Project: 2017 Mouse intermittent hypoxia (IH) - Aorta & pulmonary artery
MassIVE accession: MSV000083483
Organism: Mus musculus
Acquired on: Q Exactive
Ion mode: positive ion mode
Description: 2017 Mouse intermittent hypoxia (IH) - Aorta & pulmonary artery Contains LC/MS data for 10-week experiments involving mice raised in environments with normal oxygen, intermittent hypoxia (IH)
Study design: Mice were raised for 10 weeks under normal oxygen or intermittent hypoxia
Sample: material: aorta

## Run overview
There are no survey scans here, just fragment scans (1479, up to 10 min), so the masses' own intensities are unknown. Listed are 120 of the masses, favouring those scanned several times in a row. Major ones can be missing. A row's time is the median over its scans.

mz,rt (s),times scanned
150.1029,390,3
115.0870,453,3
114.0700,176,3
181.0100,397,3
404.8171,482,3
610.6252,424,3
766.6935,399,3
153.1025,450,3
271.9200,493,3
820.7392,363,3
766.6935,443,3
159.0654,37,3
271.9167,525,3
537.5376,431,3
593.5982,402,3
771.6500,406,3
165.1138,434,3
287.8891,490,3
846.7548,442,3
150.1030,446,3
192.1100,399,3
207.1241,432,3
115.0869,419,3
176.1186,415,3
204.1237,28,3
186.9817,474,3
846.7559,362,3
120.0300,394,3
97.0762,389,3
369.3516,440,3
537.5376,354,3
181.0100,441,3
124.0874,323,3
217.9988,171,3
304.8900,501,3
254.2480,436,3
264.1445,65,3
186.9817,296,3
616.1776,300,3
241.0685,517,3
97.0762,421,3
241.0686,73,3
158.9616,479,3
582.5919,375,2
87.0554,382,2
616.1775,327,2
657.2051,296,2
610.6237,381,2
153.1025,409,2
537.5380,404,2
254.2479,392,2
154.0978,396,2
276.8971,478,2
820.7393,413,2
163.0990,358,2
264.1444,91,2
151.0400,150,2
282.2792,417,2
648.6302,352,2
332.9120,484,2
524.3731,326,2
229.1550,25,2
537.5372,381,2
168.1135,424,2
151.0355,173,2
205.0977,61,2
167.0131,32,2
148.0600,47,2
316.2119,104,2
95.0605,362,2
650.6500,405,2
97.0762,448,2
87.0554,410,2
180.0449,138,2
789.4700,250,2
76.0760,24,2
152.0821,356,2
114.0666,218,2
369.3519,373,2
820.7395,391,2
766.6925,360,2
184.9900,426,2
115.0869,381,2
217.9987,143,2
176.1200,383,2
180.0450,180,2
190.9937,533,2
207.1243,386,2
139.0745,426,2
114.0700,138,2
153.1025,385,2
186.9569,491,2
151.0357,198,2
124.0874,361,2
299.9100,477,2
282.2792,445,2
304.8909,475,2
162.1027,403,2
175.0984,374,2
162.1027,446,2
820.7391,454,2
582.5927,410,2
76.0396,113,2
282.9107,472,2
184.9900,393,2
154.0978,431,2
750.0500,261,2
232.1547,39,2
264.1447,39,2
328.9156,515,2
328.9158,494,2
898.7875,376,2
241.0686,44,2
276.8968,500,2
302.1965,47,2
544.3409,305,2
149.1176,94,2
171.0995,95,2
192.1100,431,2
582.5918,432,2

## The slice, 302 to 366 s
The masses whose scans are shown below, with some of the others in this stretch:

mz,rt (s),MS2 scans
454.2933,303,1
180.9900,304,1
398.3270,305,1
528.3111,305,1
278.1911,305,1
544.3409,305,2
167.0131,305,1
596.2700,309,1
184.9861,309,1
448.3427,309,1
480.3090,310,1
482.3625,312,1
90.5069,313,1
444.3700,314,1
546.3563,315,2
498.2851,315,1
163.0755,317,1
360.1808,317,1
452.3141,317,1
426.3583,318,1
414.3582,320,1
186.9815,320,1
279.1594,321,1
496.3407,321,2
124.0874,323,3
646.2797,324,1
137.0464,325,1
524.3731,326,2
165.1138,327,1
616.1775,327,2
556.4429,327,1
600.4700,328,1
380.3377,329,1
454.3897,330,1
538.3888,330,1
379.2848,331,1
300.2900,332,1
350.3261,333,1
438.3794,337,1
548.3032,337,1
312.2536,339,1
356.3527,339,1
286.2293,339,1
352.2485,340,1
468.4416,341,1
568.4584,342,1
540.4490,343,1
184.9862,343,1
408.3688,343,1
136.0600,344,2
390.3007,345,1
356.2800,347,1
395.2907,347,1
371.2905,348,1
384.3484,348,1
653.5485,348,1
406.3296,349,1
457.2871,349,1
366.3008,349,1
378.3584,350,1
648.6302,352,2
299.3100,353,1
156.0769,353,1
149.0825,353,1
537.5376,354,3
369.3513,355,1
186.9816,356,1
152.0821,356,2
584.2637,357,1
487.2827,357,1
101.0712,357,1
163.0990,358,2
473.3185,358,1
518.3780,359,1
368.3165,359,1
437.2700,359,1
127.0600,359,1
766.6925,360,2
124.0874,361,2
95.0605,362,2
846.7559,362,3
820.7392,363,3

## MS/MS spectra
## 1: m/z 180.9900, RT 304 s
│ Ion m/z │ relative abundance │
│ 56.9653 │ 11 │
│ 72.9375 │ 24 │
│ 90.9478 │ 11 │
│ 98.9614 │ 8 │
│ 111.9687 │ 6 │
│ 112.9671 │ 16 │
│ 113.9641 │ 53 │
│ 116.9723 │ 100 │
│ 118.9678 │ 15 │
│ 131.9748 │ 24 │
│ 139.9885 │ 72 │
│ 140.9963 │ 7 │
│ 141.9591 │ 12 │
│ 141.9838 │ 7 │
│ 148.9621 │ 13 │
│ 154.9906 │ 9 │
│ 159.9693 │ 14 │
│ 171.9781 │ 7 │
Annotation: Likely inorganic or metal-containing ion.

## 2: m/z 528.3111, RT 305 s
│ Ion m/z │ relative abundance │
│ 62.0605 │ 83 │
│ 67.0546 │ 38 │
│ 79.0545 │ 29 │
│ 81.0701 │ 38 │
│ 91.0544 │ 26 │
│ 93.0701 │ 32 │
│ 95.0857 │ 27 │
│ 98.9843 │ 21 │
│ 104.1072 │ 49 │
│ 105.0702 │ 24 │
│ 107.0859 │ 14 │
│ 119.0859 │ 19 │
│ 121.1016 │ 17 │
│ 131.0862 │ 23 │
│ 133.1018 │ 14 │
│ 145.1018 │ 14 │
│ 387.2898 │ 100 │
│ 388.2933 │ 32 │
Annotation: Tentative composition C27H47NO7P+.
Assigned peaks: m/z 62.0605 C2H8NO+; m/z 67.0546 C5H7+; m/z 79.0545 C6H7+; m/z 81.0701 C6H9+; m/z 91.0544 C7H7+; m/z 93.0701 C7H9+; m/z 95.0857 C7H11+; m/z 98.9843 H4O4P+; m/z 104.1072 C5H14NO+; m/z 105.0702 C8H9+; m/z 107.0859 C8H11+; m/z 119.0859 C9H11+; m/z 121.1016 C9H13+; m/z 131.0862 C10H11+; m/z 133.1018 C10H13+; m/z 145.1018 C11H13+; m/z 387.2898 C25H39O3+

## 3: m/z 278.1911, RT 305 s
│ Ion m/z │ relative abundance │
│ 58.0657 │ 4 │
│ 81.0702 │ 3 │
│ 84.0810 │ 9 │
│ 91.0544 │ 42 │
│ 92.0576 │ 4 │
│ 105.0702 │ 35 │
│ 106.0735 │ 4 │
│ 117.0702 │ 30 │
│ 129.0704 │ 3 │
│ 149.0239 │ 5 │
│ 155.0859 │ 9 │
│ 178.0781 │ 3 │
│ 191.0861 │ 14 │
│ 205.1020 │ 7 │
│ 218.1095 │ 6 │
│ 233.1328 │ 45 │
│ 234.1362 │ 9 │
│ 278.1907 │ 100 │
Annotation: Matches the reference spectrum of Amitriptyline. Formula C20H23N, ion [M+H]+, structure CN(C)CCC=C1c2ccccc2CCc2ccccc21.
Assigned peaks: m/z 58.0657 C3H8N+ dimethyliminium; m/z 84.0810 C5H10N+; m/z 91.0544 C7H7+ benzyl/tropylium; m/z 105.0702 C8H9+; m/z 117.0702 C9H9+; m/z 129.0704 C10H9+; m/z 155.0859 C12H11+; m/z 191.0861 C15H11+ (loss of C5H13N); m/z 205.1020 C16H13+ (piece *C=C1c2ccccc2CCc2ccccc21); m/z 218.1095 C17H14+•; m/z 233.1328 C18H17+ (loss of C2H7N); m/z 278.1907 C20H24N+ precursor

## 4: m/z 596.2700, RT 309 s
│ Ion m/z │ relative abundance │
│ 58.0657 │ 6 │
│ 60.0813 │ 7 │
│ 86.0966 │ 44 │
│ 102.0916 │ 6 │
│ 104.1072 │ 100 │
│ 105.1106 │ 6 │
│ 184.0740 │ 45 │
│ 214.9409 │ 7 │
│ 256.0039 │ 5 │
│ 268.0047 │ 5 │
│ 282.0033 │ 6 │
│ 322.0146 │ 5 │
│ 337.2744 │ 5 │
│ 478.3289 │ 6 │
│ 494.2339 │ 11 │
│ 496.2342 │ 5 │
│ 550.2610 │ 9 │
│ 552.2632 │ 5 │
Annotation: Low-mass fragments fit 104.1072 C5H14NO+, 102.0916 C5H12NO+, 86.0966 C5H12N+, 60.0813 C3H10N+, 58.0657 C3H8N+. Often a marker: 104.1072 (choline); isomers are possible.

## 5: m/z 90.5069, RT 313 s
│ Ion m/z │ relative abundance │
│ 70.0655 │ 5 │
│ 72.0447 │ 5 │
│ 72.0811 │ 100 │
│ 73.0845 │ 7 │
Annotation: Unknown.

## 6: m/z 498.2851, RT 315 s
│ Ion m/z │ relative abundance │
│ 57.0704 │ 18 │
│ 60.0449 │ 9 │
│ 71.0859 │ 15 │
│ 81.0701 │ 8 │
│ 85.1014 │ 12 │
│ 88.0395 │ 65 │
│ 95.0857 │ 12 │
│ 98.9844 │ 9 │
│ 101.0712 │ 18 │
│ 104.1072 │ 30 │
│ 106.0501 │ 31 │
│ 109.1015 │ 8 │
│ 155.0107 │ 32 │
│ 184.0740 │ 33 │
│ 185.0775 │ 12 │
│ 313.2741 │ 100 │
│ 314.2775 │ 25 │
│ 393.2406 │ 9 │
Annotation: A weak lead: LPS 16:0, C22H44NO9P, [M+H]+.
Assigned peaks: m/z 57.0704 C4H9+; m/z 60.0449 C2H6NO+; m/z 71.0859 C5H11+; m/z 81.0701 C6H9+; m/z 85.1014 C6H13+; m/z 88.0395 C3H6NO2+; m/z 95.0857 C7H11+; m/z 98.9844 H4O4P+; m/z 104.1072 C5H14NO+; m/z 106.0501 C3H8NO3+; m/z 109.1015 C8H13+; m/z 155.0107 C3H8O5P+; m/z 184.0740 C5H15NO4P+; m/z 313.2741 C19H37O3+; m/z 393.2406 C19H38O6P+

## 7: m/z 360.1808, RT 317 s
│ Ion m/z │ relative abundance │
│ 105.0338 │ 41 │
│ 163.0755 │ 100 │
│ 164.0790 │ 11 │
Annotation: Tentatively Di(propylene glycol) dibenzoate, CC(COCC(C)OC(=O)c1ccccc1)OC(=O)c1ccccc1 (C20H22O5, [M+NH4]+). Class: Benzene and substituted derivatives.
Assigned peaks: m/z 105.0338 C7H5O+; m/z 163.0755 C10H11O2+
Possible structures for C20H22O5 [M+NH4]+ (probability): Di(propylene glycol) dibenzoate, CC(COCC(C)OC(=O)c1ccccc1)OC(=O)c1ccccc1: 0.63; 2-(2-benzoyloxypropoxy)propyl benzoate, CC(COC(=O)c1ccccc1)OCC(C)OC(=O)c1ccccc1: 0.14; 2-(1-benzoyloxypropan-2-yloxy)propyl benzoate, CC(COC(=O)c1ccccc1)OC(C)COC(=O)c1ccccc1: 0.06; 3-(3-benzoyloxypropoxy)propyl benzoate, O=C(OCCCOCCCOC(=O)c1ccccc1)c1ccccc1: 0.04; not listed: 0.13

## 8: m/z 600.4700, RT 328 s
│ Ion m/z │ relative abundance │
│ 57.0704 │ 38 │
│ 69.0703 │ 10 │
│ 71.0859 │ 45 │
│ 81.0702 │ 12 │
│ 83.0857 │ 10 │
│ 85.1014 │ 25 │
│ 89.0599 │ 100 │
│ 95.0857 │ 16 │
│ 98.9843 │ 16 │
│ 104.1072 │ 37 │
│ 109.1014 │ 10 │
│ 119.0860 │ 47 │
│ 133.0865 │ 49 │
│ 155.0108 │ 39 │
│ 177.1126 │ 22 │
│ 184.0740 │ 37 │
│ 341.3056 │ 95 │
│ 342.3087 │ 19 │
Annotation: Low-mass fragments fit 133.0865 C6H13O3+, 119.0860 C9H11+, 109.1014 C8H13+, 104.1072 C5H14NO+, 95.0857 C7H11+, 89.0599 C4H9O2+, 85.1014 C6H13+, 83.0857 C6H11+, 81.0702 C6H9+, 71.0859 C5H11+, 69.0703 C5H9+, 57.0704 C4H9+. Often a marker: 133.0865 (polyethylene glycol unit), 104.1072 (choline), 89.0599 (polyethylene glycol unit); isomers are possible.

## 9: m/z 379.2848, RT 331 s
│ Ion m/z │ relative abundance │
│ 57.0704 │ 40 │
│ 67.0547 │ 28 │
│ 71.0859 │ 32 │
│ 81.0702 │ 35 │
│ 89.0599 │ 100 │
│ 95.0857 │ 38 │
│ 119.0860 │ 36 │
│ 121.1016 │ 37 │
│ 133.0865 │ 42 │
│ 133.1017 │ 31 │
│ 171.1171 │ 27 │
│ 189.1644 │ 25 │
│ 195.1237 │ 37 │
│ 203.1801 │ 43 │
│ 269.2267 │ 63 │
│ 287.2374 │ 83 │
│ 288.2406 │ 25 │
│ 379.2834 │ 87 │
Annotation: A weak lead: MG 20:4, C23H38O4, [M+H]+.
Assigned peaks: m/z 57.0704 C4H9+; m/z 67.0547 C5H7+; m/z 71.0859 C5H11+; m/z 81.0702 C6H9+; m/z 95.0857 C7H11+; m/z 119.0860 C9H11+; m/z 121.1016 C9H13+; m/z 133.1017 C10H13+; m/z 171.1171 C13H15+; m/z 189.1644 C14H21+; m/z 203.1801 C15H23+; m/z 269.2267 C20H29+; m/z 287.2374 C20H31O+ (loss of C3H8O3); m/z 379.2834 C23H39O4+ precursor

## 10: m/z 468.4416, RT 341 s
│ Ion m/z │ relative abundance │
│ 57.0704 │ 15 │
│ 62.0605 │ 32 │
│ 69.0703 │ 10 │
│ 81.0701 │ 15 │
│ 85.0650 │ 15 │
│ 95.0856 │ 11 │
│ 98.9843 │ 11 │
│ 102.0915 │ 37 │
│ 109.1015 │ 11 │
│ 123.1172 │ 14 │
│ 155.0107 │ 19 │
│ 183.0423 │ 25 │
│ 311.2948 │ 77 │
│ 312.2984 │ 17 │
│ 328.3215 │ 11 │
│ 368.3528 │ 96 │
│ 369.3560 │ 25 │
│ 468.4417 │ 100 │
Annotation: Tentatively CCCCCCCCCCCCCCCCCC(=O)OCCN1C(C)(C)CC(O)CC1(C)C or a related isomer (C29H57NO3, [M+H]+).
Assigned peaks: m/z 57.0704 C4H9+; m/z 62.0605 C2H8NO+; m/z 69.0703 C5H9+; m/z 81.0701 C6H9+; m/z 85.0650 C5H9O+; m/z 95.0856 C7H11+; m/z 102.0915 C5H12NO+; m/z 109.1015 C8H13+; m/z 123.1172 C9H15+; m/z 311.2948 C20H39O2+; m/z 328.3215 C20H42NO2+; m/z 368.3528 C23H46NO2+; m/z 468.4417 C29H58NO3+ precursor
Possible structures for C29H57NO3 [M+H]+ (probability): CCCCCCCCCCCCCCCCCC(=O)OCCN1C(C)(C)CC(O)CC1(C)C: 0.39; not listed: 0.61

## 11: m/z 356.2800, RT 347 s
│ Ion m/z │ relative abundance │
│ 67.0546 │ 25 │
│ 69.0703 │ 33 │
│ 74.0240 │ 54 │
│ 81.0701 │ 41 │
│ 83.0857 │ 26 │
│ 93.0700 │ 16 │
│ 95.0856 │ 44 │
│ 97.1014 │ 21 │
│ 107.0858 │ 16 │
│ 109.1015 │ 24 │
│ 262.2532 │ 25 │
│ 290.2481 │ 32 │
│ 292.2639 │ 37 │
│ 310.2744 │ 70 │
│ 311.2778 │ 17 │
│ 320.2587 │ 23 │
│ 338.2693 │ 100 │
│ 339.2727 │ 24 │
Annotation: Likely formula C20H37NO4 ([M+H]+, ion C20H38NO4+).
Assigned peaks: m/z 67.0546 C5H7+; m/z 69.0703 C5H9+; m/z 74.0240 C2H4NO2+; m/z 81.0701 C6H9+; m/z 83.0857 C6H11+; m/z 93.0700 C7H9+; m/z 95.0856 C7H11+; m/z 97.1014 C7H13+; m/z 107.0858 C8H11+; m/z 109.1015 C8H13+; m/z 262.2532 C18H32N+ (loss of C2H6O4); m/z 290.2481 C19H32NO+; m/z 292.2639 C19H34NO+ (loss of CH2O2 + H2O); m/z 310.2744 C19H36NO2+ (loss of CH2O2); m/z 320.2587 C20H34NO2+ (loss of 2 H2O); m/z 338.2693 C20H36NO3+ (loss of H2O)

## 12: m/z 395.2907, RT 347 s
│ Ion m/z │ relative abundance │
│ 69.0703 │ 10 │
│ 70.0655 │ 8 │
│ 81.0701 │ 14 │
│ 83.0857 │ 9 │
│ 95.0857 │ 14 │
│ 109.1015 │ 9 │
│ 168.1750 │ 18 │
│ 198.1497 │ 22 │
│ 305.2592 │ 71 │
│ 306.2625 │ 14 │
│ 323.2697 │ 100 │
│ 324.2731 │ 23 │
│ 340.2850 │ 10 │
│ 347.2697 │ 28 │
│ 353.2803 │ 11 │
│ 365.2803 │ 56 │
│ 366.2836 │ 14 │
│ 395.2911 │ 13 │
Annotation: Best formula C22H38N2O4 as [M+H]+; not identified further.
Assigned peaks: m/z 69.0703 C5H9+; m/z 70.0655 C4H8N+; m/z 81.0701 C6H9+; m/z 83.0857 C6H11+; m/z 95.0857 C7H11+; m/z 109.1015 C8H13+; m/z 168.1750 C11H22N+; m/z 198.1497 C11H20NO2+; m/z 305.2592 C19H33N2O+ (loss of C3H6O3); m/z 323.2697 C19H35N2O2+ (loss of C3H4O2); m/z 340.2850 C20H38NO3+ (loss of C2HNO); m/z 347.2697 C21H35N2O2+ (loss of CH4O2); m/z 353.2803 C20H37N2O3+ (loss of C2H2O); m/z 365.2803 C21H37N2O3+ (loss of CH2O); m/z 395.2911 C22H39N2O4+ precursor

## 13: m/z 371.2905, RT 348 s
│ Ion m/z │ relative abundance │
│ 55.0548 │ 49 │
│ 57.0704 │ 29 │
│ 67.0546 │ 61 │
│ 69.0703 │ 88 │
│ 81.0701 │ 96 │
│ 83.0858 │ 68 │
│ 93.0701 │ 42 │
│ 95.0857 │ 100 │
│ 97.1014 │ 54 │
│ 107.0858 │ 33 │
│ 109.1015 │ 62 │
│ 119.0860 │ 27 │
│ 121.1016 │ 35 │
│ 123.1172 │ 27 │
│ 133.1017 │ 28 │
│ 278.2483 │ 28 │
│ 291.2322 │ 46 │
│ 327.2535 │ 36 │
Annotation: C20H39N2O4+ fits the precursor's mass; [M+H]+ of C20H38N2O4. Structure not assigned.
Assigned peaks: m/z 55.0548 C4H7+; m/z 57.0704 C4H9+; m/z 67.0546 C5H7+; m/z 69.0703 C5H9+; m/z 81.0701 C6H9+; m/z 83.0858 C6H11+; m/z 93.0701 C7H9+; m/z 95.0857 C7H11+; m/z 97.1014 C7H13+; m/z 107.0858 C8H11+; m/z 109.1015 C8H13+; m/z 119.0860 C9H11+; m/z 121.1016 C9H13+; m/z 123.1172 C9H15+; m/z 133.1017 C10H13+; m/z 278.2483 C18H32NO+ (loss of C2H7NO3); m/z 291.2322 C19H31O2+; m/z 327.2535 C19H35O4+ (loss of CH4N2)

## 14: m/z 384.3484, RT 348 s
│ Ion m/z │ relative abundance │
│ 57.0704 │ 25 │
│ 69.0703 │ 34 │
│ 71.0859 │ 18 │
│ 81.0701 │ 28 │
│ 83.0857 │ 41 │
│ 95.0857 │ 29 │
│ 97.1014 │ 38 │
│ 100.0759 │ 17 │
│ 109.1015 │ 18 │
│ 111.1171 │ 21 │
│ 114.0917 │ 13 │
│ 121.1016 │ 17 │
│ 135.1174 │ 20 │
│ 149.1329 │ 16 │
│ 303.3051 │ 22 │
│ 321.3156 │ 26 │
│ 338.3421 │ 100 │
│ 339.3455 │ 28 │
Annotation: Likely formula C23H45NO3 ([M+H]+, ion C23H46NO3+).
Assigned peaks: m/z 57.0704 C4H9+; m/z 69.0703 C5H9+; m/z 71.0859 C5H11+; m/z 81.0701 C6H9+; m/z 83.0857 C6H11+; m/z 95.0857 C7H11+; m/z 97.1014 C7H13+; m/z 100.0759 C5H10NO+; m/z 109.1015 C8H13+; m/z 111.1171 C8H15+; m/z 114.0917 C6H12NO+; m/z 121.1016 C9H13+; m/z 135.1174 C10H15+; m/z 149.1329 C11H17+; m/z 303.3051 C22H39+; m/z 321.3156 C22H41O+ (loss of CH5NO2); m/z 338.3421 C22H44NO+ (loss of CH2O2)

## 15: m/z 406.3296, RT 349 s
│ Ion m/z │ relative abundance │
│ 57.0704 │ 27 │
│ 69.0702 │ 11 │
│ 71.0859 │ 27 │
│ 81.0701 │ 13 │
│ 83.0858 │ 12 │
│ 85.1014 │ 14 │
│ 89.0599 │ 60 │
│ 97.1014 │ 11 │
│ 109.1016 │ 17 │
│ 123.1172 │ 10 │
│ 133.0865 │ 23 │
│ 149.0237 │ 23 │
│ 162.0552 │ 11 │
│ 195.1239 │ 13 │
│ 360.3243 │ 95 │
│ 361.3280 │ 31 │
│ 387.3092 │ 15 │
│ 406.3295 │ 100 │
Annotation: Comes out with scan 14, and together they fit one molecule, C23H45NO3, as [M+H]+ there and [M+Na]+ here. The ion is then C23H45NNaO3+.
Assigned peaks: m/z 57.0704 C4H9+; m/z 69.0702 C5H9+; m/z 71.0859 C5H11+; m/z 81.0701 C6H9+; m/z 83.0858 C6H11+; m/z 85.1014 C6H13+; m/z 97.1014 C7H13+; m/z 109.1016 C8H13+; m/z 123.1172 C9H15+; m/z 360.3243 C22H43NNaO+ (loss of CH2O2); m/z 406.3295 C23H45NNaO3+ precursor

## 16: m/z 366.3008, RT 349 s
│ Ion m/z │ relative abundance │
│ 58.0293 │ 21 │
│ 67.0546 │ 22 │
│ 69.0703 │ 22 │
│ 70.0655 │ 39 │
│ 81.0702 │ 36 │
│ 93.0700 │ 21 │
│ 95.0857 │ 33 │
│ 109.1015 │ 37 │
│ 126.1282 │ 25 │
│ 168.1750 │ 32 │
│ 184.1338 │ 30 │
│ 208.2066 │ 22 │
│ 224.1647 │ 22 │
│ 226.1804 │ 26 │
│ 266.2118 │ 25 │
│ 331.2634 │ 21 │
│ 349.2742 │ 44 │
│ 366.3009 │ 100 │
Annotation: Composition C22H40NO3+; not identified further.
Assigned peaks: m/z 58.0293 C2H4NO+; m/z 67.0546 C5H7+; m/z 69.0703 C5H9+; m/z 70.0655 C4H8N+; m/z 81.0702 C6H9+; m/z 93.0700 C7H9+; m/z 95.0857 C7H11+; m/z 109.1015 C8H13+; m/z 126.1282 C8H16N+; m/z 168.1750 C11H22N+; m/z 184.1338 C10H18NO2+; m/z 208.2066 C14H26N+; m/z 224.1647 C13H22NO2+; m/z 226.1804 C13H24NO2+; m/z 266.2118 C16H28NO2+; m/z 331.2634 C22H35O2+ (loss of H2O + NH3); m/z 349.2742 C22H37O3+ (loss of NH3); m/z 366.3009 C22H40NO3+ precursor

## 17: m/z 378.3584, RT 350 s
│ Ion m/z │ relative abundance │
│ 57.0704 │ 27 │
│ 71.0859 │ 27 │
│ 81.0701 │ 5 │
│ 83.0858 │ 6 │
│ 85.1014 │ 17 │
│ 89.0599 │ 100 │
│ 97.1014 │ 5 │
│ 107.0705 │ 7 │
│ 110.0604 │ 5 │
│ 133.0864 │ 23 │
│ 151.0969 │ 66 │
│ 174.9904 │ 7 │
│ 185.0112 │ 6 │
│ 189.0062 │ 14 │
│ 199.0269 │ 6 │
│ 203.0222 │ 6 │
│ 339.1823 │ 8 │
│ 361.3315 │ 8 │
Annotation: Likely formula C21H44O4 ([M+NH4]+, ion C21H48NO4+). Class: Organooxygen compounds.
Assigned peaks: m/z 57.0704 C4H9+; m/z 71.0859 C5H11+; m/z 81.0701 C6H9+; m/z 83.0858 C6H11+; m/z 85.1014 C6H13+; m/z 97.1014 C7H13+; m/z 107.0705 C4H11O3+; m/z 151.0969 C6H15O4+; m/z 361.3315 C21H45O4+ (loss of NH3)

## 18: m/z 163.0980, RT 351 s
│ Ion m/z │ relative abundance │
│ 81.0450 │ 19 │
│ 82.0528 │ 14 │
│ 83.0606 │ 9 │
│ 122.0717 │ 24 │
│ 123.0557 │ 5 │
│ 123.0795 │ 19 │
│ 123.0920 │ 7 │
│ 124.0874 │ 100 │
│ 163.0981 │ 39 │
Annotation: Composition C8H11N4+; not identified further.
Assigned peaks: m/z 81.0450 C4H5N2+ (loss of C4H6N2); m/z 83.0606 C4H7N2+ (loss of C4H4N2); m/z 122.0717 C6H8N3+ (loss of C2H3N); m/z 123.0795 C6H9N3+•; m/z 123.0920 C7H11N2+ (loss of CN2); m/z 124.0874 C6H10N3+ (loss of C2HN); m/z 163.0981 C8H11N4+ precursor

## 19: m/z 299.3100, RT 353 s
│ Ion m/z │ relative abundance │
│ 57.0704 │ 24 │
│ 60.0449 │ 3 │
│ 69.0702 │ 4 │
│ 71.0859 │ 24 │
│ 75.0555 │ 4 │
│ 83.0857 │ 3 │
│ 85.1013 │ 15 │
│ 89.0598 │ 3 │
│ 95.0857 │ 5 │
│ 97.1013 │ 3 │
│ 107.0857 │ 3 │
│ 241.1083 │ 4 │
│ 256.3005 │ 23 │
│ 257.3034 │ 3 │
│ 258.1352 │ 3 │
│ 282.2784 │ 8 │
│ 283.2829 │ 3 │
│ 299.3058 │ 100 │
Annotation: Low-mass fragments fit 97.1013 C7H13+, 95.0857 C7H11+, 89.0598 C4H9O2+, 85.1013 C6H13+, 83.0857 C6H11+, 75.0555 C2H7N2O+, 71.0859 C5H11+, 69.0702 C5H9+, 60.0449 C2H6NO+, 57.0704 C4H9+.

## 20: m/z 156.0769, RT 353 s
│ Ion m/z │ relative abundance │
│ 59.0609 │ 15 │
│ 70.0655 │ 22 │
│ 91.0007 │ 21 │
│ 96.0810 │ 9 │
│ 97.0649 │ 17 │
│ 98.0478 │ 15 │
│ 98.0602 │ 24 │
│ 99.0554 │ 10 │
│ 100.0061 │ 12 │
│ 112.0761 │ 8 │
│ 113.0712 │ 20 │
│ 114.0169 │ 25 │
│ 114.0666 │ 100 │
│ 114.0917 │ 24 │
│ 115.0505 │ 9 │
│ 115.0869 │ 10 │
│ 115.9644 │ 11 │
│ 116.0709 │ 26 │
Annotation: Composition C6H10N3O2+; not identified further.
Assigned peaks: m/z 59.0609 C2H7N2+ (loss of C4H3NO2); m/z 70.0655 C4H8N+ (loss of C2H2N2O2); m/z 98.0602 C5H8NO+ (loss of CH2N2O); m/z 99.0554 C4H7N2O+ (loss of C2H3NO); m/z 113.0712 C5H9N2O+ (loss of HNCO); m/z 114.0666 C4H8N3O+ (loss of C2H2O); m/z 115.0505 C4H7N2O2+ (loss of C2H3N); m/z 116.0709 C5H10NO2+ (loss of CN2)

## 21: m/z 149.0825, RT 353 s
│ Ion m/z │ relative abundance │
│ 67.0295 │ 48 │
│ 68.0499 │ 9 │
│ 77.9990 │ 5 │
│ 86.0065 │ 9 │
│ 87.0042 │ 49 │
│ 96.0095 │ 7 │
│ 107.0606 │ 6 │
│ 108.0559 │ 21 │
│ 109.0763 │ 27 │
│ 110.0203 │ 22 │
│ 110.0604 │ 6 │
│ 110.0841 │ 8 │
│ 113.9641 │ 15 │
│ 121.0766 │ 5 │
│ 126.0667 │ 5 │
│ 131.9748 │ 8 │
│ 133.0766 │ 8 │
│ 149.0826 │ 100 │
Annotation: Composition C7H9N4+; not identified further.

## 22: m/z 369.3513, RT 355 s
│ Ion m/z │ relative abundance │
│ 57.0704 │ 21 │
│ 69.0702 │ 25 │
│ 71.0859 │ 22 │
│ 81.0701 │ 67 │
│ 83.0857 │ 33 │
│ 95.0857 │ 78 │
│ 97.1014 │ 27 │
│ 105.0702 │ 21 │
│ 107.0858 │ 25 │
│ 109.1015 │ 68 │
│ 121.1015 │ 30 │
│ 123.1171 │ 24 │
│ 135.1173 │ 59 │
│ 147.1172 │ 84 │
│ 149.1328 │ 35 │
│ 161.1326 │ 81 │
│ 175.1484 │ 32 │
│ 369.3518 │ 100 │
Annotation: Composition C27H45+; not identified further.
Assigned peaks: m/z 57.0704 C4H9+; m/z 69.0702 C5H9+; m/z 71.0859 C5H11+; m/z 81.0701 C6H9+; m/z 83.0857 C6H11+; m/z 95.0857 C7H11+; m/z 97.1014 C7H13+; m/z 105.0702 C8H9+; m/z 107.0858 C8H11+; m/z 109.1015 C8H13+; m/z 121.1015 C9H13+; m/z 123.1171 C9H15+; m/z 135.1173 C10H15+; m/z 147.1172 C11H15+; m/z 149.1328 C11H17+; m/z 161.1326 C12H17+; m/z 175.1484 C13H19+; m/z 369.3518 C27H45+ precursor

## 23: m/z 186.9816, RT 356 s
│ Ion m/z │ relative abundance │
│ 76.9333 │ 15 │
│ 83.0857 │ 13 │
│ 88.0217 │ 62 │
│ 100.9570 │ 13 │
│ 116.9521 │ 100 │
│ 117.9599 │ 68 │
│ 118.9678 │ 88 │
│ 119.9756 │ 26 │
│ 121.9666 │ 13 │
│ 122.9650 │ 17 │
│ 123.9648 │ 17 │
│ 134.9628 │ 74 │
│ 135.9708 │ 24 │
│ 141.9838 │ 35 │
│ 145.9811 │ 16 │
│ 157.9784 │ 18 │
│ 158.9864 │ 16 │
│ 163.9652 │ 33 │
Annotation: Likely inorganic or metal-containing ion.

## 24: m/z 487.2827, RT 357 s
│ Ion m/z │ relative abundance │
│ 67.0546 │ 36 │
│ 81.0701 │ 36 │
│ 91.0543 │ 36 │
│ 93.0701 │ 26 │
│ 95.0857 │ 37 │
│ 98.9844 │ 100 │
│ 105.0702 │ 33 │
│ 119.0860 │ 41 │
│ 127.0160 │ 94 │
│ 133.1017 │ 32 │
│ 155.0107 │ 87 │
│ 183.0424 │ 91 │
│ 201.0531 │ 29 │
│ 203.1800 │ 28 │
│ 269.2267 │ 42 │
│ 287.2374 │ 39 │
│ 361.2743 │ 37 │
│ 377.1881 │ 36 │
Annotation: Likely formula C25H43O7P ([M+H]+, ion C25H44O7P+).
Assigned peaks: m/z 67.0546 C5H7+; m/z 81.0701 C6H9+; m/z 91.0543 C7H7+; m/z 93.0701 C7H9+; m/z 95.0857 C7H11+; m/z 98.9844 H4O4P+; m/z 105.0702 C8H9+; m/z 119.0860 C9H11+; m/z 127.0160 C2H8O4P+; m/z 133.1017 C10H13+; m/z 155.0107 C3H8O5P+; m/z 183.0424 C5H12O5P+; m/z 201.0531 C5H14O6P+; m/z 203.1800 C15H23+; m/z 269.2267 C20H29+; m/z 287.2374 C20H31O+; m/z 361.2743 C23H37O3+
Possible structures for C25H43O7P [M+H]+ (probability): CCCCCC=CCC=CCC=CCC=CCCCC(=O)OCC(O)COP(=O)(O)OCC (in silico): 0.17; CCCCCC=CCC=CCC=CCC=CCCCC(=O)OC(CO)COP(=O)(O)OCC (in silico): 0.04; not listed: 0.79

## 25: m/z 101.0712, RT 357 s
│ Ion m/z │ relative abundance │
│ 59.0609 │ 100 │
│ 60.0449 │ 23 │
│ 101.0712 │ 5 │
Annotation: Likely formula C4H8N2O ([M+H]+, ion C4H9N2O+).
Assigned peaks: m/z 59.0609 C2H7N2+ (loss of C2H2O); m/z 60.0449 C2H6NO+ (loss of C2H3N); m/z 101.0712 C4H9N2O+ precursor
Possible structures for C4H8N2O [M+H]+ (probability): N-(1-aminoethenyl)acetamide, C=C(N)NC(C)=O: 0.19; N-(methyliminomethyl)acetamide, CN=CNC(C)=O: 0.07; not listed: 0.74

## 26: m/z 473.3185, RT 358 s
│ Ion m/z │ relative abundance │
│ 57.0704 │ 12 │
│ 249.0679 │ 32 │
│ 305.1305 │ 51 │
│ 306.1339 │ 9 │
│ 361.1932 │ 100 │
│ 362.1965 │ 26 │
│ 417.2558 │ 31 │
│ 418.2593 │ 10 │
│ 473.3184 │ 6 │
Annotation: Likely formula C29H45O3P ([M+H]+, ion C29H46O3P+).
Assigned peaks: m/z 57.0704 C4H9+; m/z 249.0679 C13H14O3P+; m/z 305.1305 C17H22O3P+; m/z 361.1932 C21H30O3P+; m/z 417.2558 C25H38O3P+ (loss of C4H8); m/z 473.3184 C29H46O3P+ precursor
Possible structures for C29H45O3P [M+H]+ (probability): CC(C)(C)c1ccc(OP(C)(=O)Oc2ccc(C(C)(C)C)cc2C(C)(C)C)c(C(C)(C)C)c1: 0.25; bis(2,4-ditert-butylphenyl) methyl phosphite, COP(Oc1ccc(C(C)(C)C)cc1C(C)(C)C)Oc1ccc(C(C)(C)C)cc1C(C)(C)C: 0.14; Cc1cc(C(C)(C)C)c(OP(O)Oc2ccc(C(C)(C)C)cc2C(C)(C)C)c(C(C)(C)C)c1: 0.11; not listed: 0.50

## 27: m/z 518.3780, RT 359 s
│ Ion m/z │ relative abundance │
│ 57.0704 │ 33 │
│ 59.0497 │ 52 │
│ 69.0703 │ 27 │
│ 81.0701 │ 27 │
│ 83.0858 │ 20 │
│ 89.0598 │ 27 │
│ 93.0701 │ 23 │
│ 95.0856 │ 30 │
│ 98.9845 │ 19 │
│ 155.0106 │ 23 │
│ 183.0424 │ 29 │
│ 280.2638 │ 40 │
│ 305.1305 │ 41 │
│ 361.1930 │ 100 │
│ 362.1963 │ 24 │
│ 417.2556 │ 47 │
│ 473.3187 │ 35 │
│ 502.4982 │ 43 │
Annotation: Low-mass fragments fit 95.0856 C7H11+, 93.0701 C7H9+, 89.0598 C4H9O2+, 83.0858 C6H11+, 81.0701 C6H9+, 69.0703 C5H9+, 59.0497 C3H7O+, 57.0704 C4H9+. Often a marker: 89.0598 (polyethylene glycol unit); isomers are possible.

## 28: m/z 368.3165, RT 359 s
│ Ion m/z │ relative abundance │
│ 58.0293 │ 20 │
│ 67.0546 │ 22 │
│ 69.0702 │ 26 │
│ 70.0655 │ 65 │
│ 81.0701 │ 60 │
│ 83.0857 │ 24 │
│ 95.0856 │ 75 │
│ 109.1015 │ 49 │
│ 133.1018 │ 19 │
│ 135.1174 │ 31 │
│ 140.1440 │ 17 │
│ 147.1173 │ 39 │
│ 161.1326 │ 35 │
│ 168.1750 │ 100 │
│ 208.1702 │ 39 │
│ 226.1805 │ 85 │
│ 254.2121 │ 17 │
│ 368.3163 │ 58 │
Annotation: Tentative composition C22H42NO3+.
Assigned peaks: m/z 58.0293 C2H4NO+; m/z 67.0546 C5H7+; m/z 69.0702 C5H9+; m/z 70.0655 C4H8N+; m/z 81.0701 C6H9+; m/z 83.0857 C6H11+; m/z 95.0856 C7H11+; m/z 109.1015 C8H13+; m/z 133.1018 C10H13+; m/z 135.1174 C10H15+; m/z 140.1440 C9H18N+; m/z 147.1173 C11H15+; m/z 161.1326 C12H17+; m/z 168.1750 C11H22N+; m/z 208.1702 C13H22NO+; m/z 226.1805 C13H24NO2+; m/z 254.2121 C15H28NO2+; m/z 368.3163 C22H42NO3+ precursor

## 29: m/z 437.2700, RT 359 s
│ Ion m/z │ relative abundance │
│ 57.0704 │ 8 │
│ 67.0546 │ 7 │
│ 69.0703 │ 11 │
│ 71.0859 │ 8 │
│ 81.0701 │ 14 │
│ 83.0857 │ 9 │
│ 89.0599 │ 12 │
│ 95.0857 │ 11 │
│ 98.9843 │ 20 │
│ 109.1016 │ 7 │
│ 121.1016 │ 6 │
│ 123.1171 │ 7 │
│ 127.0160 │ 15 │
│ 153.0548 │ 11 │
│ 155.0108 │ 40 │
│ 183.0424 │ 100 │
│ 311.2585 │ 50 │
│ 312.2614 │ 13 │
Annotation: Low-mass fragments fit 153.0548 C8H9O3+, 123.1171 C9H15+, 121.1016 C9H13+, 109.1016 C8H13+, 95.0857 C7H11+, 89.0599 C4H9O2+, 83.0857 C6H11+, 81.0701 C6H9+, 71.0859 C5H11+, 69.0703 C5H9+, 67.0546 C5H7+, 57.0704 C4H9+.

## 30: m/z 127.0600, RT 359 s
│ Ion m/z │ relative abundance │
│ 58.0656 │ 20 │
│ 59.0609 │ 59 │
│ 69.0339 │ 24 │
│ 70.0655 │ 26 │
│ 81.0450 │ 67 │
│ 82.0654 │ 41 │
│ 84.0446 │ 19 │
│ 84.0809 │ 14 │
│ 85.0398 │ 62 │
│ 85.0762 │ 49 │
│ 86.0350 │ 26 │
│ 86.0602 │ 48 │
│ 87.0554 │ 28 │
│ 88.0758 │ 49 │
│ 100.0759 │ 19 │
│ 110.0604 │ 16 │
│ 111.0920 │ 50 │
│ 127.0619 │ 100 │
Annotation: Low-mass fragments fit 88.0758 C4H10NO+, 85.0398 C3H5N2O+, 84.0446 C4H6NO+, 81.0450 C4H5N2+, 59.0609 C2H7N2+, 58.0656 C3H8N+. Often a marker: 84.0446 (glutamate or glutamine fragment); isomers are possible.

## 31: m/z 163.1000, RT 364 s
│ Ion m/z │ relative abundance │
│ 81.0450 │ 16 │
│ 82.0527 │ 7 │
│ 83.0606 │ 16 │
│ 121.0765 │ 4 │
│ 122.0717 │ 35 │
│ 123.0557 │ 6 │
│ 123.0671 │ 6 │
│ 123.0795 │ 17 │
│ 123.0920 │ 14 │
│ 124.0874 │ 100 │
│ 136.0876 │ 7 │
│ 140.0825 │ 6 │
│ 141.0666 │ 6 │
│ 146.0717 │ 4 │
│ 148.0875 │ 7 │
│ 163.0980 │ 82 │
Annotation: Composition C8H11N4+; not identified further.
Assigned peaks: m/z 81.0450 C4H5N2+ (loss of C4H6N2); m/z 83.0606 C4H7N2+ (loss of C4H4N2); m/z 121.0765 C7H9N2+ (loss of CH2N2); m/z 122.0717 C6H8N3+ (loss of C2H3N); m/z 123.0671 C5H7N4+ (loss of C3H4); m/z 123.0795 C6H9N3+•; m/z 123.0920 C7H11N2+ (loss of CN2); m/z 124.0874 C6H10N3+ (loss of C2HN); m/z 136.0876 C7H10N3+ (loss of HCN); m/z 146.0717 C8H8N3+ (loss of NH3); m/z 163.0980 C8H11N4+ precursor

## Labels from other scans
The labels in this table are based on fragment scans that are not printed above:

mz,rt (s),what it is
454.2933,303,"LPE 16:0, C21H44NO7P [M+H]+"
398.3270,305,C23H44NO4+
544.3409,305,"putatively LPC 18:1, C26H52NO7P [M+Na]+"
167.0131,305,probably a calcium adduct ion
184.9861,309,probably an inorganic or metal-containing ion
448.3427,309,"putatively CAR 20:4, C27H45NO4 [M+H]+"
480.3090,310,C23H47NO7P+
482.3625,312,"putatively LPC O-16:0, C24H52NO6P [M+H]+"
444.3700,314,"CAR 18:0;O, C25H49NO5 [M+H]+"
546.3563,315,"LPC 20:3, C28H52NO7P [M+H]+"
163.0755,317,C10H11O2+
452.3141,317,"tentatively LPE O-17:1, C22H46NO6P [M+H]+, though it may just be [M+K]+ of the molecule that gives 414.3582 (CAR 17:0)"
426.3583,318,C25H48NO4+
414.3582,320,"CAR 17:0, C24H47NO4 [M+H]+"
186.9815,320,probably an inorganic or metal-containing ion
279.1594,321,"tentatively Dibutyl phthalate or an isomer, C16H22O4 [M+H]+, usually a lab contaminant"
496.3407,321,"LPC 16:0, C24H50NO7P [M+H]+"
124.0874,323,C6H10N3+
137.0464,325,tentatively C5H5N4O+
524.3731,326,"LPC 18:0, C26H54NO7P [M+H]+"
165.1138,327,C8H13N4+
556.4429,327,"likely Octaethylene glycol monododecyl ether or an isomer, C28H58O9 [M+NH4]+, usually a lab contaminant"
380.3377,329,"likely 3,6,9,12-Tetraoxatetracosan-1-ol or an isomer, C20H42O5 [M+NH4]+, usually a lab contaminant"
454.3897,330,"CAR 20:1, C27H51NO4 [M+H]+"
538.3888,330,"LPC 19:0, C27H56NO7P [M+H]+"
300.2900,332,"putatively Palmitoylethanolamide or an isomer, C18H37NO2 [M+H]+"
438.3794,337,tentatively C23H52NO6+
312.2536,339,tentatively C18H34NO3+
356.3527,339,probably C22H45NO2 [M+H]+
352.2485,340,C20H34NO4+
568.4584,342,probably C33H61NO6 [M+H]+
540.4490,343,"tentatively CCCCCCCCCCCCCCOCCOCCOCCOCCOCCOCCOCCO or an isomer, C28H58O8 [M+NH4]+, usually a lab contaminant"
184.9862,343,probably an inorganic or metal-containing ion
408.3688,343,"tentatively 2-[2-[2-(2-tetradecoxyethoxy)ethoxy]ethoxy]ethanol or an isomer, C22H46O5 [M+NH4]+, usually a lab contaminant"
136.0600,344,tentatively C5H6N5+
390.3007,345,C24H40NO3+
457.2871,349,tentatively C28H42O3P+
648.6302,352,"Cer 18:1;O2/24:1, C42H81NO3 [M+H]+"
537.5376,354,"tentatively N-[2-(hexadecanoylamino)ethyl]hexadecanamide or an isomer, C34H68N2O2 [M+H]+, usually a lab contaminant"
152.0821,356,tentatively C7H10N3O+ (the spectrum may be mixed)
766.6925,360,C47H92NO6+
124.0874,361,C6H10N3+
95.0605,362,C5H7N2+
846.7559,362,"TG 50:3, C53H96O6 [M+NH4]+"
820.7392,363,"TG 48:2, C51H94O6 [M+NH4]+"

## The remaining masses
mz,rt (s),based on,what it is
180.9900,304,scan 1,probably an inorganic or metal-containing ion
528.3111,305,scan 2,tentatively C27H47NO7P+
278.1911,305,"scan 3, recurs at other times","putatively Amitriptyline, C20H23N [M+H]+ (perhaps background, or a peak's tail)"
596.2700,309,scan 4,no label
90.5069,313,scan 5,no label
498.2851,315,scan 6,"tentatively LPS 16:0, C22H44NO9P [M+H]+"
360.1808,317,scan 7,"tentatively Di(propylene glycol) dibenzoate, C20H22O5 [M+NH4]+, usually a lab contaminant"
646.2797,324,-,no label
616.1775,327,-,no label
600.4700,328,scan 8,no label
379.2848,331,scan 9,"tentatively MG 20:4, C23H38O4 [M+H]+"
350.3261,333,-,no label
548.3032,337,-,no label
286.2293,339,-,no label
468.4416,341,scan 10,"tentatively CCCCCCCCCCCCCCCCCC(=O)OCCN1C(C)(C)CC(O)CC1(C)C or an isomer, C29H57NO3 [M+H]+, usually a lab contaminant"
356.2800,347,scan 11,probably C20H37NO4 [M+H]+
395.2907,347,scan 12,probably C22H38N2O4 [M+H]+
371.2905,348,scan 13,probably C20H38N2O4 [M+H]+
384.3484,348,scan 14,probably C23H45NO3 [M+H]+
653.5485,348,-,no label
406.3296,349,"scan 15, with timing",probably [M+Na]+ of the molecule that gives 384.3484 (C23H45NO3)
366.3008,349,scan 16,C22H40NO3+
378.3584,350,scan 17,probably C21H44O4 [M+NH4]+
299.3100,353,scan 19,no label
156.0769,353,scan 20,C6H10N3O2+
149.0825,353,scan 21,probably C7H9N4+
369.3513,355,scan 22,C27H45+
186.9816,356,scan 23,probably an inorganic or metal-containing ion
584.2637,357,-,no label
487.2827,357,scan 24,probably C25H43O7P [M+H]+
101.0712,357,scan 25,probably C4H8N2O [M+H]+
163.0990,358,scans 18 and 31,C8H11N4+
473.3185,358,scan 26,probably C29H45O3P [M+H]+
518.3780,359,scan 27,no label
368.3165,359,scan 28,tentatively C22H42NO3+
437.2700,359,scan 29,no label
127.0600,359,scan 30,no label

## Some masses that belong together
- At 348 s, 2 masses probably come from one molecule, C23H45NO3: 384.3484 [M+H]+ and 406.3296 [M+Na]+.